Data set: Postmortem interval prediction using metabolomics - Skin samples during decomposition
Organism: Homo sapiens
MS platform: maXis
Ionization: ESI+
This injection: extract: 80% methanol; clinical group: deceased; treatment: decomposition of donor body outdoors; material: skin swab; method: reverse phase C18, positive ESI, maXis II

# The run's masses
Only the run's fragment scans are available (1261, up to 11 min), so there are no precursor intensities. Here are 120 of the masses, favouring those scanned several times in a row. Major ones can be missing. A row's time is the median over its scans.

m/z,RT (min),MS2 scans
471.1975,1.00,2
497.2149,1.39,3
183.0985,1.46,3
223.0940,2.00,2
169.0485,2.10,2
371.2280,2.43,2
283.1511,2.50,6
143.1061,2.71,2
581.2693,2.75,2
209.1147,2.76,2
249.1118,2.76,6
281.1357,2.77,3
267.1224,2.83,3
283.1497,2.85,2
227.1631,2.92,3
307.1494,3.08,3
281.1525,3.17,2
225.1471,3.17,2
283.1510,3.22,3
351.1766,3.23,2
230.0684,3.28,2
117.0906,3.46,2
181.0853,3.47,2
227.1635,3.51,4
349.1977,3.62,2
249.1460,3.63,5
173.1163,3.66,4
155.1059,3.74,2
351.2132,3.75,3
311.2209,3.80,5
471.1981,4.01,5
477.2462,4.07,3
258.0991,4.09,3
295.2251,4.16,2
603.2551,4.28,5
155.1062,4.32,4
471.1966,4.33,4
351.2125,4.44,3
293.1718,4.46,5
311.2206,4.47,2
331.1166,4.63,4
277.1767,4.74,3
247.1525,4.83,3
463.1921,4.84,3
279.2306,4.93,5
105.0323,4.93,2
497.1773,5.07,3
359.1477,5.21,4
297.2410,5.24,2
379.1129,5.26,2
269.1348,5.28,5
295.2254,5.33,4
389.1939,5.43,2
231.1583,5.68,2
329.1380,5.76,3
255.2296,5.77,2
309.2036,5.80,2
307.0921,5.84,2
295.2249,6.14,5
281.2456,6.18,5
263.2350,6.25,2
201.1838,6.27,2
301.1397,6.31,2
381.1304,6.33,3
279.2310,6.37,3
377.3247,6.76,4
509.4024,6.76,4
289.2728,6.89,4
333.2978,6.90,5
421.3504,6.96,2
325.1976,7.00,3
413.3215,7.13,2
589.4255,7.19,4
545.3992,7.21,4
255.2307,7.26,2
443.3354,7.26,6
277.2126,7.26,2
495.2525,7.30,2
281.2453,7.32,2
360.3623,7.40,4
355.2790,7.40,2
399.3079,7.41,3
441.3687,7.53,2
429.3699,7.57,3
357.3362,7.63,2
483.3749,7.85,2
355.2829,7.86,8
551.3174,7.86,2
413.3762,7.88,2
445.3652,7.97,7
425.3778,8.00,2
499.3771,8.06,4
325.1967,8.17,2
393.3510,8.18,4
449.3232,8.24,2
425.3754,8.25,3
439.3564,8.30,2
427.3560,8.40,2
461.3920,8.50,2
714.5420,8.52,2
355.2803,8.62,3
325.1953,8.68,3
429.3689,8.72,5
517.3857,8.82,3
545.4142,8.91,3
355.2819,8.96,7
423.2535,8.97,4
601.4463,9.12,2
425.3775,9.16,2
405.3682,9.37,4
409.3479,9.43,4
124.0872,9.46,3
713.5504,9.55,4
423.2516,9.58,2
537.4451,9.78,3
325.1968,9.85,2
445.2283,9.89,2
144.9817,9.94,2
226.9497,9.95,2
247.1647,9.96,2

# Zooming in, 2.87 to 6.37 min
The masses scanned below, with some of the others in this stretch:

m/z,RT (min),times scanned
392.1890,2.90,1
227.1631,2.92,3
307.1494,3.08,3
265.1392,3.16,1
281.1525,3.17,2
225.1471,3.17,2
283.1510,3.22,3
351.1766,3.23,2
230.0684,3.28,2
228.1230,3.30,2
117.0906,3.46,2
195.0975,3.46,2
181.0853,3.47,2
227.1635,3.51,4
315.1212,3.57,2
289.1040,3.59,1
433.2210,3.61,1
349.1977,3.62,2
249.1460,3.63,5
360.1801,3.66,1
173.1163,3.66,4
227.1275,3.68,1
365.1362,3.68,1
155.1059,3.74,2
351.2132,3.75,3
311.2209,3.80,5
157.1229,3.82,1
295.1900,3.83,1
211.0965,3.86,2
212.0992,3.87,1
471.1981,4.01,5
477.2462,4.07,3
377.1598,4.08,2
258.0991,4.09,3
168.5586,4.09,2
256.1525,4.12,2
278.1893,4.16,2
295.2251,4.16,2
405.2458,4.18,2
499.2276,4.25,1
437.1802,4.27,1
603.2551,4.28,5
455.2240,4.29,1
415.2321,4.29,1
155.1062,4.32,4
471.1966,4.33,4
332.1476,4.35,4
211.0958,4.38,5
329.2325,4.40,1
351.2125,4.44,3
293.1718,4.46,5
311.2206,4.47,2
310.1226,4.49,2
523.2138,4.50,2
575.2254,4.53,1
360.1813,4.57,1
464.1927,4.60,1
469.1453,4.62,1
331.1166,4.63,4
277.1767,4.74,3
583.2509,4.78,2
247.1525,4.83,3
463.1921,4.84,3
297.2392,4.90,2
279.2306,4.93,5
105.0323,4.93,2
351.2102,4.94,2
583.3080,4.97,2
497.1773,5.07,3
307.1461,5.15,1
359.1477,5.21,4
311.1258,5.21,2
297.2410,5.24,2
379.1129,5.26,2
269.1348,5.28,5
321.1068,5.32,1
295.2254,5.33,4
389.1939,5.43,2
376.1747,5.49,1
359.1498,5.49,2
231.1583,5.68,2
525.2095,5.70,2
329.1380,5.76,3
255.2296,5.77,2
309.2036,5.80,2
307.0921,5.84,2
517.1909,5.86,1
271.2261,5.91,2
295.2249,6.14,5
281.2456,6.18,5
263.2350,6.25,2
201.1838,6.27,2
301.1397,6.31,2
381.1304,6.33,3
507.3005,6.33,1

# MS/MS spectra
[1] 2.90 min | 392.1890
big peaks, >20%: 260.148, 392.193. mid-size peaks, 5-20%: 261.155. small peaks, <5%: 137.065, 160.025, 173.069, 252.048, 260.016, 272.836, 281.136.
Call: Precursor loses C5H8O4 to 260.148. Candidate ion formulas, none certain: C17H30NO9+, score 0.37.

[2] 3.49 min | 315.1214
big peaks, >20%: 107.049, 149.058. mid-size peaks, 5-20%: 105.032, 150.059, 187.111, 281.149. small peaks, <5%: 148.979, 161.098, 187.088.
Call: Ion formula C18H19O5+; adduct and structure open. A better scan would help confirm this. Much of the strong signal is not assigned to this ion.

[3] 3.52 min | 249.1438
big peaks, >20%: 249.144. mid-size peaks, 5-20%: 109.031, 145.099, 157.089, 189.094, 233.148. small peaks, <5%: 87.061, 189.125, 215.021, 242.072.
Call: Tentative composition C13H22NaO3+. This ion alone may not settle the call.

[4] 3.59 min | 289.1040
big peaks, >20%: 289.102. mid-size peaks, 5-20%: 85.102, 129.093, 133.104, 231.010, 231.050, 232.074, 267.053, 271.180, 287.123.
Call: Low-mass fragments fit 129.093 C7H13O2+, 85.102 C6H13+.

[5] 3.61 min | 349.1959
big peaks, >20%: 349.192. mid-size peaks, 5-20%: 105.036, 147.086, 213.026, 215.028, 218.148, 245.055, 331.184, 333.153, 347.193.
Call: Precursor loses H2O to 331.184.

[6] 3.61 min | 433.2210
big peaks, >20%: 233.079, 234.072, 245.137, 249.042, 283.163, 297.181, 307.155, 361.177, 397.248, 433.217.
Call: Ion formula C24H33O7+; adduct and structure open. A better scan would help confirm this. Much of the strong signal is not assigned to this ion.

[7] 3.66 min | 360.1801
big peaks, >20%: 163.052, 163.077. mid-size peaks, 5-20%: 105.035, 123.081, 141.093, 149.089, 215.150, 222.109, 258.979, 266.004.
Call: Tentatively Di(propylene glycol) dibenzoate, CC(COCC(C)OC(=O)c1ccccc1)OC(=O)c1ccccc1 or a related isomer (C20H22O5, [M+NH4]+). A better scan would help confirm this. Estimated probability 0.53.
Ranked candidates for C20H22O5 [M+NH4]+: Di(propylene glycol) dibenzoate, CC(COCC(C)OC(=O)c1ccccc1)OC(=O)c1ccccc1 0.31 | 2-(2-benzoyloxypropoxy)propyl benzoate, CC(COC(=O)c1ccccc1)OCC(C)OC(=O)c1ccccc1 0.07 | 3-(2-benzoyloxypropoxy)propyl benzoate, CC(COCCCOC(=O)c1ccccc1)OC(=O)c1ccccc1 0.07 | something else 0.55
Fragment ions: 105.035 = C7H5O+ | 123.081 = C8H11O+ | 141.093 = C8H13O2+ | 163.077 = C10H11O2+

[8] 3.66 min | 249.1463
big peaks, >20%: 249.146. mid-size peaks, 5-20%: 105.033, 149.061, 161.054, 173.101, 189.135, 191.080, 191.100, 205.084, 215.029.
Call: Tentative composition C15H21O3+. A better scan would help confirm this.

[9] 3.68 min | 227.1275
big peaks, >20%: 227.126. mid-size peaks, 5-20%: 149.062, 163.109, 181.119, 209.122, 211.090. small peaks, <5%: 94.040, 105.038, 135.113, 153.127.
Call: Tentative composition C12H19O4+.

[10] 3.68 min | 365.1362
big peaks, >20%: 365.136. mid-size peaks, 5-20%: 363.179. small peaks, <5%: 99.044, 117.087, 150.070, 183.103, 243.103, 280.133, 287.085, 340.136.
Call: Ion formula C20H22NaO5+; adduct and structure open. This ion alone may not settle the call.

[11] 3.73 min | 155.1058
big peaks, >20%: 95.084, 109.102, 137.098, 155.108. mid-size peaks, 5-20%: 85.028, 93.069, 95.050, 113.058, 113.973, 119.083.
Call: Likely formula C9H14O2 ([M+H]+, ion C9H15O2+). Estimated probability 0.92. Likely class: Lactones. A better scan would help confirm this.
Ranked candidates for C9H14O2 [M+H]+: Octahydrocoumarin, trans-(-)-, O=C1CCC2CCCCC2O1 0.30 | 5-pent-1-enyloxolan-2-one, CCCC=CC1CCC(=O)O1 0.16 | 5-(3-methylbut-1-enyl)oxolan-2-one, CC(C)C=CC1CCC(=O)O1 0.04 | 5-(2,2-dimethylcyclopropyl)oxolan-2-one, CC1(C)CC1C1CCC(=O)O1 0.03 | something else 0.47
Fragment ions: 85.028 = C4H5O2+ loss of C5H10 | 93.069 = C7H9+ loss of C2H6O2 | 95.050 = C6H7O+ loss of C3H8O | 95.084 = C7H11+ loss of C2H4O2 | 109.102 = C8H13+ loss of CH2O2 | 155.108 = C9H15O2+ (precursor)

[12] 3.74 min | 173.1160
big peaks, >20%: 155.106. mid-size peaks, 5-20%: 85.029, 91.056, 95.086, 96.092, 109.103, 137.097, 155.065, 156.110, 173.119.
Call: Likely formula C9H16O3 ([M+H]+, ion C9H17O3+). A better scan would help confirm this. Estimated probability 0.92.
Ranked candidates for C9H16O3 [M+H]+: Hexacyclonate, O=C(O)CC1(CO)CCCCC1 0.22 | 6-(2-hydroxybutyl)oxan-2-one, CCC(O)CC1CCCC(=O)O1 0.08 | FA 9:1+1O, O=CCCCCCCCC(=O)O 0.07 | 8-oxo-nonanoic acid, CC(=O)CCCCCCC(=O)O 0.06 | something else 0.57
Fragment ions: 85.029 = C4H5O2+ loss of C5H12O | 95.086 = C7H11+ loss of C2H6O3 | 109.103 = C8H13+ loss of CH2O2 + H2O | 137.097 = C9H13O+ loss of 2 H2O | 155.106 = C9H15O2+ loss of H2O | 173.119 = C9H17O3+ (precursor)

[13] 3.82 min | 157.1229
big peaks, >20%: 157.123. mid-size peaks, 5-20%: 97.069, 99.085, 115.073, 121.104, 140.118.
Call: Tentative composition C9H17O2+. A better scan would help confirm this.

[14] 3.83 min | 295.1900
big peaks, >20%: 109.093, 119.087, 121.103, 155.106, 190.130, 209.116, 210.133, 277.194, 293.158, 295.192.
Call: Tentative composition C17H27O4+. A better scan would help confirm this. Much of the strong signal is not assigned to this ion.

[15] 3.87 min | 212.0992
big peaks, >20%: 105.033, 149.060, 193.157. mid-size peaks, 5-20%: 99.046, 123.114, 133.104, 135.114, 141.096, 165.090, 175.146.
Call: Likely formula C11H14O4 ([M+H]+, ion C11H15O4+). What was isolated is the M+1 isotope of that ion. Estimated probability 0.71.

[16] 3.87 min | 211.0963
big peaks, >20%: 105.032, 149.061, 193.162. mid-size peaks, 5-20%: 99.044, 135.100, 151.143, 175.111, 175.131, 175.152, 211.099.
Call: Likely formula C11H14O4 ([M+H]+, ion C11H15O4+). Estimated probability 0.81.
Ranked candidates for C11H14O4 [M+H]+: 2-(2-Hydroxyethoxy)ethyl benzoate, O=C(OCCOCCO)c1ccccc1 0.39 | 2-(methoxymethoxy)ethyl benzoate, COCOCCOC(=O)c1ccccc1 0.04 | something else 0.57
Fragment ions: 99.044 = C5H7O2+ | 105.032 = C7H5O+ | 149.061 = C9H9O2+ loss of C2H6O2

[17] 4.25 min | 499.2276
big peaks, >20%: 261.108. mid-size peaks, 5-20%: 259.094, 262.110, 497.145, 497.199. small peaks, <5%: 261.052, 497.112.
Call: Tentative composition C26H36NaO8+. Estimated probability 0.88.
Fragment ions: 259.094 = C13H16NaO4+ | 261.108 = C13H18NaO4+

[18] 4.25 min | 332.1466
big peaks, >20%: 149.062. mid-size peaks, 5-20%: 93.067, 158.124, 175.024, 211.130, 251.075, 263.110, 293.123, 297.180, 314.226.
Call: Ion formula C18H22NO5+; adduct and structure open. A better scan would help confirm this.

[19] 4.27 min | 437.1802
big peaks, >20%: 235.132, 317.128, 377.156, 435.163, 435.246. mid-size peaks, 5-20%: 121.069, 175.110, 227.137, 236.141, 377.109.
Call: Tentative composition C20H30NaO9+. A better scan would help confirm this.

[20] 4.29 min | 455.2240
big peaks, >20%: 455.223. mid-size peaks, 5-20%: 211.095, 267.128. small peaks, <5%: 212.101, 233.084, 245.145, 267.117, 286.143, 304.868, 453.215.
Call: Tentative composition C21H36NaO9+. This ion alone may not settle the call.

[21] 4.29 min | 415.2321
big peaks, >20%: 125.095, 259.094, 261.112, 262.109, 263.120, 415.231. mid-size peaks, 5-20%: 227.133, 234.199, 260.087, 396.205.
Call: Tentative composition C21H35O8+. This ion alone may not settle the call. Much of the strong signal is not assigned to this ion.

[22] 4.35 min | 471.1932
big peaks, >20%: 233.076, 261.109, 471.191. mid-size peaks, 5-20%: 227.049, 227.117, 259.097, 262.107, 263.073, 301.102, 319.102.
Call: Likely formula C24H32O8 ([M+Na]+, ion C24H32NaO8+). A better scan would help confirm this. Estimated probability 0.77.
Fragment ions: 233.076 = C11H14NaO4+ | 261.109 = C13H18NaO4+ | 301.102 = C15H18NaO5+

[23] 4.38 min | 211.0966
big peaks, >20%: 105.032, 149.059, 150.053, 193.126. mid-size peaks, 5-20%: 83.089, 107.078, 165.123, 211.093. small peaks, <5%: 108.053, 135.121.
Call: Likely 2-(2-Hydroxyethoxy)ethyl benzoate, O=C(OCCOCCO)c1ccccc1 (C11H14O4, [M+H]+). Estimated probability 0.76. Likely class: Benzene and substituted derivatives. A better scan would help confirm this.
Ranked candidates for C11H14O4 [M+H]+: 2-(2-Hydroxyethoxy)ethyl benzoate, O=C(OCCOCCO)c1ccccc1 0.76 | something else 0.24
Fragment ions: 105.032 = C7H5O+ benzoyl | 149.059 = C9H9O2+ loss of C2H6O2

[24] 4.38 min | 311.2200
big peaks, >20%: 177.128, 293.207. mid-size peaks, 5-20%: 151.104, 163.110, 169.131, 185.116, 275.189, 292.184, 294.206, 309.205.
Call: Unassigned.

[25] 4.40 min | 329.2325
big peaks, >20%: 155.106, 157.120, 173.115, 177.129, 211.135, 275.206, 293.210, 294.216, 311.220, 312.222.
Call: Tentative composition C18H33O5+. A better scan would help confirm this. Estimated probability 0.78.
Fragment ions: 155.106 = C9H15O2+ | 177.129 = C12H17O+ | 211.135 = C12H19O3+ | 293.210 = C18H29O3+ loss of 2 H2O | 311.220 = C18H31O4+ loss of H2O

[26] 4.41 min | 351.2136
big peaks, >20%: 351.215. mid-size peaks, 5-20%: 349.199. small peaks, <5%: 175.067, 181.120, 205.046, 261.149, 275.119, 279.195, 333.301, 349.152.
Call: Tentative composition C20H31O5+. A better scan would help confirm this.

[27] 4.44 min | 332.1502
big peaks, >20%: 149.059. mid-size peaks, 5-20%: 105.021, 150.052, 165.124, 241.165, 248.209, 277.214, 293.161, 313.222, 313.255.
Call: Ion formula C18H22NO5+; adduct and structure open. A better scan would help confirm this. Estimated probability 0.96.
Fragment ions: 149.059 = C9H9O2+

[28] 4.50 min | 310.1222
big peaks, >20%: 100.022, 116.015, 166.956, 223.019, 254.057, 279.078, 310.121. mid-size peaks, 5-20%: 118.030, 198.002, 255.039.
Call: Likely formula C12H24NO4PS ([M+H]+, ion C12H25NO4PS+). A better scan would help confirm this. Estimated probability 0.77.
Fragment ions: 100.022 = C4H6NS+ | 118.030 = C7H4NO+ | 166.956 = C3H4O4PS+ | 223.019 = C7H12O4PS+ loss of C5H13N | 279.078 = C11H20O4PS+ loss of CH5N | 310.121 = C12H25NO4PS+ (precursor)

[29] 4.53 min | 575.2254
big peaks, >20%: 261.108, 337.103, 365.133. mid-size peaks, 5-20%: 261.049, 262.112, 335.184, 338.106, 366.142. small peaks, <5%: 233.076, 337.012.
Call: Likely formula C31H36O9 ([M+Na]+, ion C31H36NaO9+). Estimated probability 0.76.
Fragment ions: 233.076 = C11H14NaO4+ | 261.049 = C15H10NaO3+ | 261.108 = C13H18NaO4+ | 337.103 = C18H18NaO5+ | 365.133 = C20H22NaO5+

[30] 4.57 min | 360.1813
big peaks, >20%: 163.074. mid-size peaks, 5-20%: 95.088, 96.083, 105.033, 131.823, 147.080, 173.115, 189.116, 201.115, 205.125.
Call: Tentative composition C20H26NO5+. A better scan would help confirm this. Estimated probability 0.83.
Fragment ions: 105.033 = C7H5O+ | 147.080 = C10H11O+ | 163.074 = C10H11O2+

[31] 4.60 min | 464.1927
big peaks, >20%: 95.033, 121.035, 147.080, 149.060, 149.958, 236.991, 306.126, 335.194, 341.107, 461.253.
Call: Tentative composition C23H30NO9+. A better scan would help confirm this. Estimated probability 0.77.
Fragment ions: 95.033 = C2H7O4+ | 147.080 = C10H11O+ | 149.060 = C9H9O2+

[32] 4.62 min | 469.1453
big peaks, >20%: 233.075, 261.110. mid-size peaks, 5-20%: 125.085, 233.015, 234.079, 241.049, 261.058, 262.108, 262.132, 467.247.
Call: Candidate ion formulas, none certain: C20H25N2O11+, score 0.09.

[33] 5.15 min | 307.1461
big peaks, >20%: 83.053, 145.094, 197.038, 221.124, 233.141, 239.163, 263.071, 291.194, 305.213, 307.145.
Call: Precursor loses C6H10O5 to 145.094.

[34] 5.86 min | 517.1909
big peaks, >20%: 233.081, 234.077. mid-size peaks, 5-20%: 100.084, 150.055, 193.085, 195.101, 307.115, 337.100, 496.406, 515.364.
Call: Precursor loses C12H20O10 to 193.085.

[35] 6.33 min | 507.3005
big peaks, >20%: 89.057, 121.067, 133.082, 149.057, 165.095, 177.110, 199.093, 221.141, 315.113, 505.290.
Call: Not annotated.

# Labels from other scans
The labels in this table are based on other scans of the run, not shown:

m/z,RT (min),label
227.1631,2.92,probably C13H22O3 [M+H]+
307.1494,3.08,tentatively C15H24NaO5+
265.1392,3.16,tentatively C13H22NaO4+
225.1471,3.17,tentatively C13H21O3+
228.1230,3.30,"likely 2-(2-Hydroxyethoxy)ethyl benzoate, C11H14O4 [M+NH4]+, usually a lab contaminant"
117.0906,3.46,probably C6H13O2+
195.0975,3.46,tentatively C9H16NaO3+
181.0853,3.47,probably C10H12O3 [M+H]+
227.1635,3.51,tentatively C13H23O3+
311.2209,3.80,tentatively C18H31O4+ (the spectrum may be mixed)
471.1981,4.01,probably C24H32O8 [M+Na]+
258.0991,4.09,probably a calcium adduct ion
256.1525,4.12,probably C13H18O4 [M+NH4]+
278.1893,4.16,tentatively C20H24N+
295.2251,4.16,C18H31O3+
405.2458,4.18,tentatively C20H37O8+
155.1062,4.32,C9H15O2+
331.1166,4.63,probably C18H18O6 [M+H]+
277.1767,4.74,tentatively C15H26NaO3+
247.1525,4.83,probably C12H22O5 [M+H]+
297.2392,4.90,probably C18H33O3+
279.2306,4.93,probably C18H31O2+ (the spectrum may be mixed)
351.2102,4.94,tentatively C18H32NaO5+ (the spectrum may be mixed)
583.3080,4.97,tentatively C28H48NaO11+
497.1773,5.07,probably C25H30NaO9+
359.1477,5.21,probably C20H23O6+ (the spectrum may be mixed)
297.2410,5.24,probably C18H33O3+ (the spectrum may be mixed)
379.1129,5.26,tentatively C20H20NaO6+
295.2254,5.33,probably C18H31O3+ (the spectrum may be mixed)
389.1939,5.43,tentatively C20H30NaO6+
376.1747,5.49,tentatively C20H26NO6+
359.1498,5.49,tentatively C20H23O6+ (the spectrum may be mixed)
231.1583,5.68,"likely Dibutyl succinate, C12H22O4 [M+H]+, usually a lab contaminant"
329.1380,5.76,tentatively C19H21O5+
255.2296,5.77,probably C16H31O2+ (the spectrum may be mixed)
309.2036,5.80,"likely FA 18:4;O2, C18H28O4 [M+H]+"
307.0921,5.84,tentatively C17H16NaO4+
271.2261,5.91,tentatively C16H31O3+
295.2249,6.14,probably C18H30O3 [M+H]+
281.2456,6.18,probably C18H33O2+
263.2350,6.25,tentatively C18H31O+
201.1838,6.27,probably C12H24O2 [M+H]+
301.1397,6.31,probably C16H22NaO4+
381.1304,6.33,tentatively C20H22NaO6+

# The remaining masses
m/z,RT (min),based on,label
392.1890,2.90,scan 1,unknown
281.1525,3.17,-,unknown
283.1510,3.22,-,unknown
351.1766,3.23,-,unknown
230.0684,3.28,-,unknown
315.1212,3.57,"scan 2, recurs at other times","probably C18H19O5+ (the spectrum may be mixed) (perhaps background, or a peak's tail)"
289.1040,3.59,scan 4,unknown
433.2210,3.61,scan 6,probably C24H33O7+ (the spectrum may be mixed)
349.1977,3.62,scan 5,unknown
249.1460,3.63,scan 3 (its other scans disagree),tentatively C13H22NaO3+
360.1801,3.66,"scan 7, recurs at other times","tentatively Di(propylene glycol) dibenzoate or an isomer, C20H22O5 [M+NH4]+, usually a lab contaminant (perhaps background, or a peak's tail)"
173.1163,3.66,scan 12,probably C9H16O3 [M+H]+
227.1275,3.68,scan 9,tentatively C12H19O4+
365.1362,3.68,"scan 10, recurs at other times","probably C20H22NaO5+ (perhaps background, or a peak's tail)"
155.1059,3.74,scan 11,probably C9H14O2 [M+H]+
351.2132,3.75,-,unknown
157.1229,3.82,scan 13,tentatively C9H17O2+
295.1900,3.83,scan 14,tentatively C17H27O4+ (the spectrum may be mixed)
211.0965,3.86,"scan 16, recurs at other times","probably C11H14O4 [M+H]+ (perhaps background, or a peak's tail)"
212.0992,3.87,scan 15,perhaps an isotope peak of C11H15O4+
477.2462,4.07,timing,probably [2M+H]+ of the molecule that gives 256.1525 (C13H18O4)
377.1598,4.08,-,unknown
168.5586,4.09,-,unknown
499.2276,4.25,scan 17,tentatively C26H36NaO8+
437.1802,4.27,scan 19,tentatively C20H30NaO9+
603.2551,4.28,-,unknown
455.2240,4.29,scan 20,tentatively C21H36NaO9+
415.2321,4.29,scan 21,tentatively C21H35O8+ (the spectrum may be mixed)
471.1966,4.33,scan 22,probably C24H32O8 [M+Na]+
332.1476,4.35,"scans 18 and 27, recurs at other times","probably C18H22NO5+ (perhaps background, or a peak's tail)"
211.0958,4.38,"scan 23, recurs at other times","likely 2-(2-Hydroxyethoxy)ethyl benzoate, C11H14O4 [M+H]+, usually a lab contaminant (perhaps background, or a peak's tail)"
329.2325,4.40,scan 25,tentatively C18H33O5+
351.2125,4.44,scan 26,tentatively C20H31O5+
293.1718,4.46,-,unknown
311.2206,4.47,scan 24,unknown
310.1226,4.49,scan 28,probably C12H24NO4PS [M+H]+
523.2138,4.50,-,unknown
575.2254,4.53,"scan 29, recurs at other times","probably C31H36O9 [M+Na]+ (perhaps background, or a peak's tail)"
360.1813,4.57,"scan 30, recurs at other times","tentatively C20H26NO5+ (perhaps background, or a peak's tail)"
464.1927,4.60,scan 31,tentatively C23H30NO9+
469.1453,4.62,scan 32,unknown
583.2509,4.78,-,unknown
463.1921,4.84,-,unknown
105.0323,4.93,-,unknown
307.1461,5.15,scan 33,unknown
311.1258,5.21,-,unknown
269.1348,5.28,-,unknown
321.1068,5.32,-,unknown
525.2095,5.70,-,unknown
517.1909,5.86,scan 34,unknown
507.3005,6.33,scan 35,unknown

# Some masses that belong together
- At 4.12 min, 2 masses probably come from one molecule, C13H18O4: 256.1525 [M+NH4]+ and 477.2462 [2M+H]+.